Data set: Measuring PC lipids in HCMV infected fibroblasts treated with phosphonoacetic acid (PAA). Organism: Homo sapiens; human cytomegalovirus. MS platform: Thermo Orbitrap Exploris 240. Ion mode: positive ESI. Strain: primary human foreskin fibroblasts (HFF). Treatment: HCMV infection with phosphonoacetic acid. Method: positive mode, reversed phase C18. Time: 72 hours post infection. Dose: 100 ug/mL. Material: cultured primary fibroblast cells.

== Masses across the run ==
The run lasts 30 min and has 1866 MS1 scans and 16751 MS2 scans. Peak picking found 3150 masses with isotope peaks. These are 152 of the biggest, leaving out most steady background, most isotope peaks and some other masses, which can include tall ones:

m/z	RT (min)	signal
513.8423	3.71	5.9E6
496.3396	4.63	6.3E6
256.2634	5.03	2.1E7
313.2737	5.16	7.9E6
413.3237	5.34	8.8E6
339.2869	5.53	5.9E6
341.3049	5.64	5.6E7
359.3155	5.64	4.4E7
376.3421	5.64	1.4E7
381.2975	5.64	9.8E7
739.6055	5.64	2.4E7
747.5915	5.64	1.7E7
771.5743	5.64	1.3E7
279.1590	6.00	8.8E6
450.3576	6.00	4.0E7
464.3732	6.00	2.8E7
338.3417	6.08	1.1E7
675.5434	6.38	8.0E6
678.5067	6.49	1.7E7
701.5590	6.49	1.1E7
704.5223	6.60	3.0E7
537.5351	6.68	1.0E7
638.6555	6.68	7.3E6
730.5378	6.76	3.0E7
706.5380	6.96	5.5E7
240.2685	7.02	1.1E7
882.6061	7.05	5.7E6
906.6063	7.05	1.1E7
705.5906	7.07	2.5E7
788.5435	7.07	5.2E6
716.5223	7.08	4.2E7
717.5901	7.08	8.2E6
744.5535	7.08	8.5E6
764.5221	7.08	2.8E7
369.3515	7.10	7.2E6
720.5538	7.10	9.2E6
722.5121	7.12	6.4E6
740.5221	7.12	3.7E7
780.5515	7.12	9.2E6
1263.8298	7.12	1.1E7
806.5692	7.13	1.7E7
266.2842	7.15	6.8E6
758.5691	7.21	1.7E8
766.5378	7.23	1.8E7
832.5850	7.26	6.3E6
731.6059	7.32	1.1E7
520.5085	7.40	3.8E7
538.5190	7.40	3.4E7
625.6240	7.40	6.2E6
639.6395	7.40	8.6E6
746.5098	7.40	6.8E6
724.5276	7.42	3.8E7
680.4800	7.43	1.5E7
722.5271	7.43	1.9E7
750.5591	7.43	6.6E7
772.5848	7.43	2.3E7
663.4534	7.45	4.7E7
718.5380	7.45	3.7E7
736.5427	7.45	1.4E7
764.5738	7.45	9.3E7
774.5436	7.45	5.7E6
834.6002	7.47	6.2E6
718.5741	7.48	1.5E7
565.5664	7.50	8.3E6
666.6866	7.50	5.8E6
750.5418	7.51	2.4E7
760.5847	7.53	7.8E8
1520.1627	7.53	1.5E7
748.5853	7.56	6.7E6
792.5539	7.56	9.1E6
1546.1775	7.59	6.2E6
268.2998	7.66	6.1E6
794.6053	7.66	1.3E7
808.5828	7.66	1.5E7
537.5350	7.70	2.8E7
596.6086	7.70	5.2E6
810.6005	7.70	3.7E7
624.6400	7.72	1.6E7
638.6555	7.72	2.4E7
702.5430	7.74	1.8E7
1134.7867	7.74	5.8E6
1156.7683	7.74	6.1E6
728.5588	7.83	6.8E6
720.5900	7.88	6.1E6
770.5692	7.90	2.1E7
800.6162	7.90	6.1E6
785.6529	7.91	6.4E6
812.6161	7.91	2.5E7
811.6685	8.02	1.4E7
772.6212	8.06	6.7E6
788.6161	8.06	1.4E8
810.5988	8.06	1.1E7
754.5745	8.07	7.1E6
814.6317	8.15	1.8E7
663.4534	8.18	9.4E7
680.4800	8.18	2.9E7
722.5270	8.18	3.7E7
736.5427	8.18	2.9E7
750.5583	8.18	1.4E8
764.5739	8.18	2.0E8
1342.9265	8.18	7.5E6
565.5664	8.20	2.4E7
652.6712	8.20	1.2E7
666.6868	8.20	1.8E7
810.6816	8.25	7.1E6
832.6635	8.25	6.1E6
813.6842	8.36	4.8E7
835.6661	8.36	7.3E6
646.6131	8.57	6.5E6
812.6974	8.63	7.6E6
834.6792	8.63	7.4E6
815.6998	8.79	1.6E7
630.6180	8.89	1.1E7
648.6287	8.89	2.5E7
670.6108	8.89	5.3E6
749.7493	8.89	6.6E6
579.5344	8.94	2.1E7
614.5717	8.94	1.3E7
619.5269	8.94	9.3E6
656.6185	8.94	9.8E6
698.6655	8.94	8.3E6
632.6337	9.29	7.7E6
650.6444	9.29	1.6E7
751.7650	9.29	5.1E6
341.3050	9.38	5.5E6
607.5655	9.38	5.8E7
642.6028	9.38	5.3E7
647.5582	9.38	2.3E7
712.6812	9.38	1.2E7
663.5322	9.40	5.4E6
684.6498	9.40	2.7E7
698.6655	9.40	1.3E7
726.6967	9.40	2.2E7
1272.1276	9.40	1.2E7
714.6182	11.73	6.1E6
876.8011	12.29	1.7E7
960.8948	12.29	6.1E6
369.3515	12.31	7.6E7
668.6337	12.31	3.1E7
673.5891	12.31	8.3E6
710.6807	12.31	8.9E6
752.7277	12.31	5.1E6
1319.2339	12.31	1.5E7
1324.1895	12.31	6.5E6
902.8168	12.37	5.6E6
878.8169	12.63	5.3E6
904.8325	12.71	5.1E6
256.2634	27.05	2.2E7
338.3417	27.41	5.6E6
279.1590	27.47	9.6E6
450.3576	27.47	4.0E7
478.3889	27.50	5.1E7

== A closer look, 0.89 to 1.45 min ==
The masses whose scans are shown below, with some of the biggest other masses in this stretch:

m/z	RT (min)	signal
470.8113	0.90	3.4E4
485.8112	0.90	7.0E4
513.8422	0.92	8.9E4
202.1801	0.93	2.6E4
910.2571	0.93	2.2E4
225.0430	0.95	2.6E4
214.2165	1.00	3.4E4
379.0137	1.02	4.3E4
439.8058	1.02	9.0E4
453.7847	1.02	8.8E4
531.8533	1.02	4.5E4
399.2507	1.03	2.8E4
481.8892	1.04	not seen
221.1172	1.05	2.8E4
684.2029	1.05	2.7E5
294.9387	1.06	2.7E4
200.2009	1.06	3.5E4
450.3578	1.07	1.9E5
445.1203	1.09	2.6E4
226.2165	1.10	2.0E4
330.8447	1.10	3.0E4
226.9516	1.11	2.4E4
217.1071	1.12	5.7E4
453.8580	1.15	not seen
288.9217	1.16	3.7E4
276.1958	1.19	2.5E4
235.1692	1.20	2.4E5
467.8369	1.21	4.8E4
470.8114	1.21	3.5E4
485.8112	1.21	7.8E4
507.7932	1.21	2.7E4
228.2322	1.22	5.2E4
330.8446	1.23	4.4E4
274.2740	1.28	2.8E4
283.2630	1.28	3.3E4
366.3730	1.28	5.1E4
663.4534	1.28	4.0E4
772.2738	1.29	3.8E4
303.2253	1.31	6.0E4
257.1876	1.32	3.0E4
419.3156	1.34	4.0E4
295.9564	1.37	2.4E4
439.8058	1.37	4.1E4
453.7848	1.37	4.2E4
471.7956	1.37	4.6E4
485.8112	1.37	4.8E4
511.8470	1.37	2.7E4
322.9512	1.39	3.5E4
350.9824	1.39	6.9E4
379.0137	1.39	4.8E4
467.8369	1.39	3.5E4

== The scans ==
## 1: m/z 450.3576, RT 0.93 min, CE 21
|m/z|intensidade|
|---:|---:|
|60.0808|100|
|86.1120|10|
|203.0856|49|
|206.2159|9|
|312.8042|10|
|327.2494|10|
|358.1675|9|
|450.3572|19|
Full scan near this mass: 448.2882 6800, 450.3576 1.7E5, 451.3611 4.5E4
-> Ion formula probably C27H48NO4+. A better scan would help confirm this. (p = 0.72).
Peak assignments: 60.0808 C3H10N+; 450.3572 C27H48NO4+ (precursor)

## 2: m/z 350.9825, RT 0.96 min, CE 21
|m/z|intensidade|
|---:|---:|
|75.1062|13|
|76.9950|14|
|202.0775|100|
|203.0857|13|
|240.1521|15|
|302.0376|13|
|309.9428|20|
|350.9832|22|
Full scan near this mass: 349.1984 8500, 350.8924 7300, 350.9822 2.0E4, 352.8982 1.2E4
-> Reads as inorganic or metal-containing ion. A better scan would help confirm this. (p = 0.78)

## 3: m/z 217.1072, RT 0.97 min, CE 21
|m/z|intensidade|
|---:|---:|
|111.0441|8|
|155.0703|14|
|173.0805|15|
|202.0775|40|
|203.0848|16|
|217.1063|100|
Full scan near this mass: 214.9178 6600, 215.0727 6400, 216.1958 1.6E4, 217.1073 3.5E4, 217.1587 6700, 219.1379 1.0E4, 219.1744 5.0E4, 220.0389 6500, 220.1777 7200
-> Ion formula probably C10H17O5+. The call may need more than this one scan.

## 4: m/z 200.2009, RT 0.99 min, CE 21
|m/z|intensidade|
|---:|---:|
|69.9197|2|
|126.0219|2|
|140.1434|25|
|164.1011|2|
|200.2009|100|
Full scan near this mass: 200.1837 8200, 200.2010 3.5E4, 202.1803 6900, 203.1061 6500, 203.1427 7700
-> C12H26NO+; most likely C12H25NO as [M+H]+. No structure assigned. (p = 0.80).
Peak assignments: 140.1434 C9H18N+ (C3H8O lost); 200.2009 C12H26NO+ (precursor)

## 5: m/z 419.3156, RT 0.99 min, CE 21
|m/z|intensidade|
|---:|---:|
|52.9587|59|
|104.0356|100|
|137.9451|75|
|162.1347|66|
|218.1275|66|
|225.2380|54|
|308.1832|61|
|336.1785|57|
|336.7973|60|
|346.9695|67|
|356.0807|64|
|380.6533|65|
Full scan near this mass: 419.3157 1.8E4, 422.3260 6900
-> Ion formula probably C26H43O4+. A better scan would help confirm this. Some main peaks are unassigned, so the spectrum may be mixed.

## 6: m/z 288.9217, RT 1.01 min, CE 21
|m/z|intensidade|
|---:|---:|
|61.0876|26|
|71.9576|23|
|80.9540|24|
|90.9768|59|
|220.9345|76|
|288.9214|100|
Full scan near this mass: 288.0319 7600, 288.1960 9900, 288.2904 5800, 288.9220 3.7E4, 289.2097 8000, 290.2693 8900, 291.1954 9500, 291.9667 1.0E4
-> Reads as inorganic or metal-containing ion. (p = 0.80)

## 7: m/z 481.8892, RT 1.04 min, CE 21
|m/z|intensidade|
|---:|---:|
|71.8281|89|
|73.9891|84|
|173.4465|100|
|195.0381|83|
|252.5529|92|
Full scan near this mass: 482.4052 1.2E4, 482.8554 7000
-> Reads as inorganic or metal-containing ion. A better scan would help confirm this. (p = 0.78)

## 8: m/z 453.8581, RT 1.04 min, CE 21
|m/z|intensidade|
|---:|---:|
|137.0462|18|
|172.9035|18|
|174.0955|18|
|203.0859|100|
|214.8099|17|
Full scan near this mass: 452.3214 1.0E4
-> Reads as inorganic or metal-containing ion. A better scan would help confirm this. (p = 0.78)

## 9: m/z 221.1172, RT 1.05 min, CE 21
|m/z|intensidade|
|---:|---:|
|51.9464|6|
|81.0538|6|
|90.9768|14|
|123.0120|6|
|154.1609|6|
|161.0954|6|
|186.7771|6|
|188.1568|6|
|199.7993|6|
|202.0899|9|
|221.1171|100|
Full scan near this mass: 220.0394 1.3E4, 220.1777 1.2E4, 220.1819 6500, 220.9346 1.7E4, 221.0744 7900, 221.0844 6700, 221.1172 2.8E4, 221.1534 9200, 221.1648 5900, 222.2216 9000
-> Ion formula probably C13H17O3+. A better scan would help confirm this. The spectrum may be mixed.

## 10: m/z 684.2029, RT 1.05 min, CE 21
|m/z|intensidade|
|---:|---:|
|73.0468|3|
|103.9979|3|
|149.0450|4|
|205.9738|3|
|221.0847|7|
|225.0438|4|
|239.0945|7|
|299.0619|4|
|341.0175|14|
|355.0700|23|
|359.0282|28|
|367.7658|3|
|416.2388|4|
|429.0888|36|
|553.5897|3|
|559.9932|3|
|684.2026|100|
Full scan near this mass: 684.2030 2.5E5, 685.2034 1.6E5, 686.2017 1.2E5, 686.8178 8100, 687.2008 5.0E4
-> Reads as siloxane background ion. (p = 0.95)

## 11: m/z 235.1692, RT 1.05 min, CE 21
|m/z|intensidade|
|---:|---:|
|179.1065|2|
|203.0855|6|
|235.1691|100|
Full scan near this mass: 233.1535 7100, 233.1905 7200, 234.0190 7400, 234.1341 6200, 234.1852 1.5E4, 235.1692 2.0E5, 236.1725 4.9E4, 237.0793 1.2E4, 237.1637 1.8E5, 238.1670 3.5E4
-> Ion formula probably C15H23O2+. A better scan would help confirm this.

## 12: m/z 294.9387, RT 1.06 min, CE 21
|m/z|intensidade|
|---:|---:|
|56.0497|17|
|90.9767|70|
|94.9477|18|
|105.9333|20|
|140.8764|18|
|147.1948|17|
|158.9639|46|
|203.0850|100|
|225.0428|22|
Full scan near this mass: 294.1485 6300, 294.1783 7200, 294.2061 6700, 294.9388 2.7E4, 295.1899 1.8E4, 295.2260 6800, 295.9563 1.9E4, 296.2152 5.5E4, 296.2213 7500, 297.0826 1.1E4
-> Reads as salt cluster ion. (p = 0.90)

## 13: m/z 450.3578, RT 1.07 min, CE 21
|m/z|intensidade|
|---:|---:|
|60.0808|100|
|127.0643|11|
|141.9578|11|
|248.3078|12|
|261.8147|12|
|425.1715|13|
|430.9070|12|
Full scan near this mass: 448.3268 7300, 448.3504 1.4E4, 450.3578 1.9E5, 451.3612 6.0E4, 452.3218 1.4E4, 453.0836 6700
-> Ion formula probably C27H48NO4+. (p = 0.68).
Peak assignments: 60.0808 C3H10N+

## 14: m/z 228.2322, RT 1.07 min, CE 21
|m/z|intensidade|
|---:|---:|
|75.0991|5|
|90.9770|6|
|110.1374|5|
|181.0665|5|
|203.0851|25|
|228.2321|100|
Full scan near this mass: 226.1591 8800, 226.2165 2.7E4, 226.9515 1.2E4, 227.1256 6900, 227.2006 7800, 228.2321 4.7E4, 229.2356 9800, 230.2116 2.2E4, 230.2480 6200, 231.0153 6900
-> Ion formula probably C14H30NO+. A better scan would help confirm this.

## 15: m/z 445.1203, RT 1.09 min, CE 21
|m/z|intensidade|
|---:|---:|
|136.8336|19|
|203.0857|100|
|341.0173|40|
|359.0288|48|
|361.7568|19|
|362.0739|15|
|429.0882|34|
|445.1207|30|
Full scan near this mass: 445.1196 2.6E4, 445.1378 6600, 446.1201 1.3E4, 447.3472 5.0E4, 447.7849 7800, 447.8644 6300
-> Reads as siloxane background ion. (p = 0.95)

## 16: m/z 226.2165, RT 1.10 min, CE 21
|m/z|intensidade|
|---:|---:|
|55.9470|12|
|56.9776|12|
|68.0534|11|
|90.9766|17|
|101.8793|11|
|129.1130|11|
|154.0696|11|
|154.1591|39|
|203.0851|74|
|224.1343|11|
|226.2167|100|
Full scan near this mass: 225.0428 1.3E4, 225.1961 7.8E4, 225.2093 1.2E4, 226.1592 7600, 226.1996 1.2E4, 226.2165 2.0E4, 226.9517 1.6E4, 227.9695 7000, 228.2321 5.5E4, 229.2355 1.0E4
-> Ion formula probably C14H28NO+. A better scan would help confirm this. The spectrum may be mixed.

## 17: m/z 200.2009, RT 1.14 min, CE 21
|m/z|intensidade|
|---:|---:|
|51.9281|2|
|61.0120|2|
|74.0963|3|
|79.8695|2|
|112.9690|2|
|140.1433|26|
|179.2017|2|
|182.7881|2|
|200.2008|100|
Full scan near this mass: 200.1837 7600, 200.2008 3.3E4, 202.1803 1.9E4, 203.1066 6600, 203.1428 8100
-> C12H26NO+; most likely C12H25NO as [M+H]+. No structure assigned. (p = 0.78).
Peak assignments: 74.0963 C4H12N+ (C8H14O lost); 140.1433 C9H18N+ (C3H8O lost); 200.2008 C12H26NO+ (precursor)

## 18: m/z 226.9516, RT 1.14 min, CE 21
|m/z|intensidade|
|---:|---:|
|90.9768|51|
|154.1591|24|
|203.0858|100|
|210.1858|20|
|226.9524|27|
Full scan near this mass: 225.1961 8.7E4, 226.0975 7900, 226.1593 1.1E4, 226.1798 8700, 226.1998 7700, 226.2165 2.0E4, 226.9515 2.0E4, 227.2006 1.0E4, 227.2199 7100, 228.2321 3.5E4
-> Reads as salt cluster ion. A better scan would help confirm this. (p = 0.95)

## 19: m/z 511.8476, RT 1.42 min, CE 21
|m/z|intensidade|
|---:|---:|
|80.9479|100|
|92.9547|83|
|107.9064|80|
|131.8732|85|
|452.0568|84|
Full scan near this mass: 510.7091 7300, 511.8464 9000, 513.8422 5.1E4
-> Reads as inorganic or metal-containing ion. (p = 0.65)

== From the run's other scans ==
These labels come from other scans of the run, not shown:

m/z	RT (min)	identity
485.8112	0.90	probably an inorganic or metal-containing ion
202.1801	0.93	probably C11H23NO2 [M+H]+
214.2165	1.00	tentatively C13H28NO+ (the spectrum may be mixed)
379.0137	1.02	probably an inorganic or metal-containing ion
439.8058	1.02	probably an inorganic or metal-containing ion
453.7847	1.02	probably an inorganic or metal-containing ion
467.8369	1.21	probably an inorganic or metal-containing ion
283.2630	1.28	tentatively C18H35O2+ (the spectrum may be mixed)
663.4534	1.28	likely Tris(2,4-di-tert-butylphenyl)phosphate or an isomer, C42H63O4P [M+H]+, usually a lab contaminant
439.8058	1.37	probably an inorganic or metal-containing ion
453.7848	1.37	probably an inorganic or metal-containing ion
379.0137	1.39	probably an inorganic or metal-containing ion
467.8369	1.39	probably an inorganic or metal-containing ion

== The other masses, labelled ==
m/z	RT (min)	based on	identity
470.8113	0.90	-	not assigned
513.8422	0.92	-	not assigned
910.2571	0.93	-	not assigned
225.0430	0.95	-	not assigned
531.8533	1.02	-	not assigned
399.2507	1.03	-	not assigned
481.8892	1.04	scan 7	probably an inorganic or metal-containing ion (not in the survey scan, so doubtful)
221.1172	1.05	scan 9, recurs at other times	tentatively C13H17O3+ (the spectrum may be mixed) (perhaps background, or a peak's tail)
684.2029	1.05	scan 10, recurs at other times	probably a siloxane background ion (perhaps background, or a peak's tail)
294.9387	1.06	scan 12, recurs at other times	probably a salt cluster ion (perhaps background, or a peak's tail)
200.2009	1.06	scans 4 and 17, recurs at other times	probably C12H25NO [M+H]+ (perhaps background, or a peak's tail)
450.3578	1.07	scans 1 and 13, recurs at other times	tentatively C27H48NO4+ (perhaps background, or a peak's tail)
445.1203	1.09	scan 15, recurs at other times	probably a siloxane background ion (perhaps background, or a peak's tail)
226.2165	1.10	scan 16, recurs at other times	tentatively C14H28NO+ (the spectrum may be mixed) (perhaps background, or a peak's tail)
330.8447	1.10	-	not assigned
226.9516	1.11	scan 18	probably a salt cluster ion
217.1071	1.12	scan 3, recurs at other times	tentatively C10H17O5+ (perhaps background, or a peak's tail)
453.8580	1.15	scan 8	probably an inorganic or metal-containing ion (not in the survey scan, so doubtful)
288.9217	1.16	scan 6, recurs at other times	probably an inorganic or metal-containing ion (perhaps background, or a peak's tail)
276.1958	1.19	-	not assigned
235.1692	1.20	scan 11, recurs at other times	tentatively C15H23O2+ (perhaps background, or a peak's tail)
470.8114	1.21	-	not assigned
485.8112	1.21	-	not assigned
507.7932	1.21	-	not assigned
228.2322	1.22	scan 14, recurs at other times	tentatively C14H30NO+ (perhaps background, or a peak's tail)
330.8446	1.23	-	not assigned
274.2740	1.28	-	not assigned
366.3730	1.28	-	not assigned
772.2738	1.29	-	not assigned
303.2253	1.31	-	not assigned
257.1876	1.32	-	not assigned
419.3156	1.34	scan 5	tentatively C26H43O4+ (the spectrum may be mixed)
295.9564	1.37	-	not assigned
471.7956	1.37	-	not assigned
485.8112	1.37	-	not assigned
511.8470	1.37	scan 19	probably an inorganic or metal-containing ion
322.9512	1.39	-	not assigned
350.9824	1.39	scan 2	probably an inorganic or metal-containing ion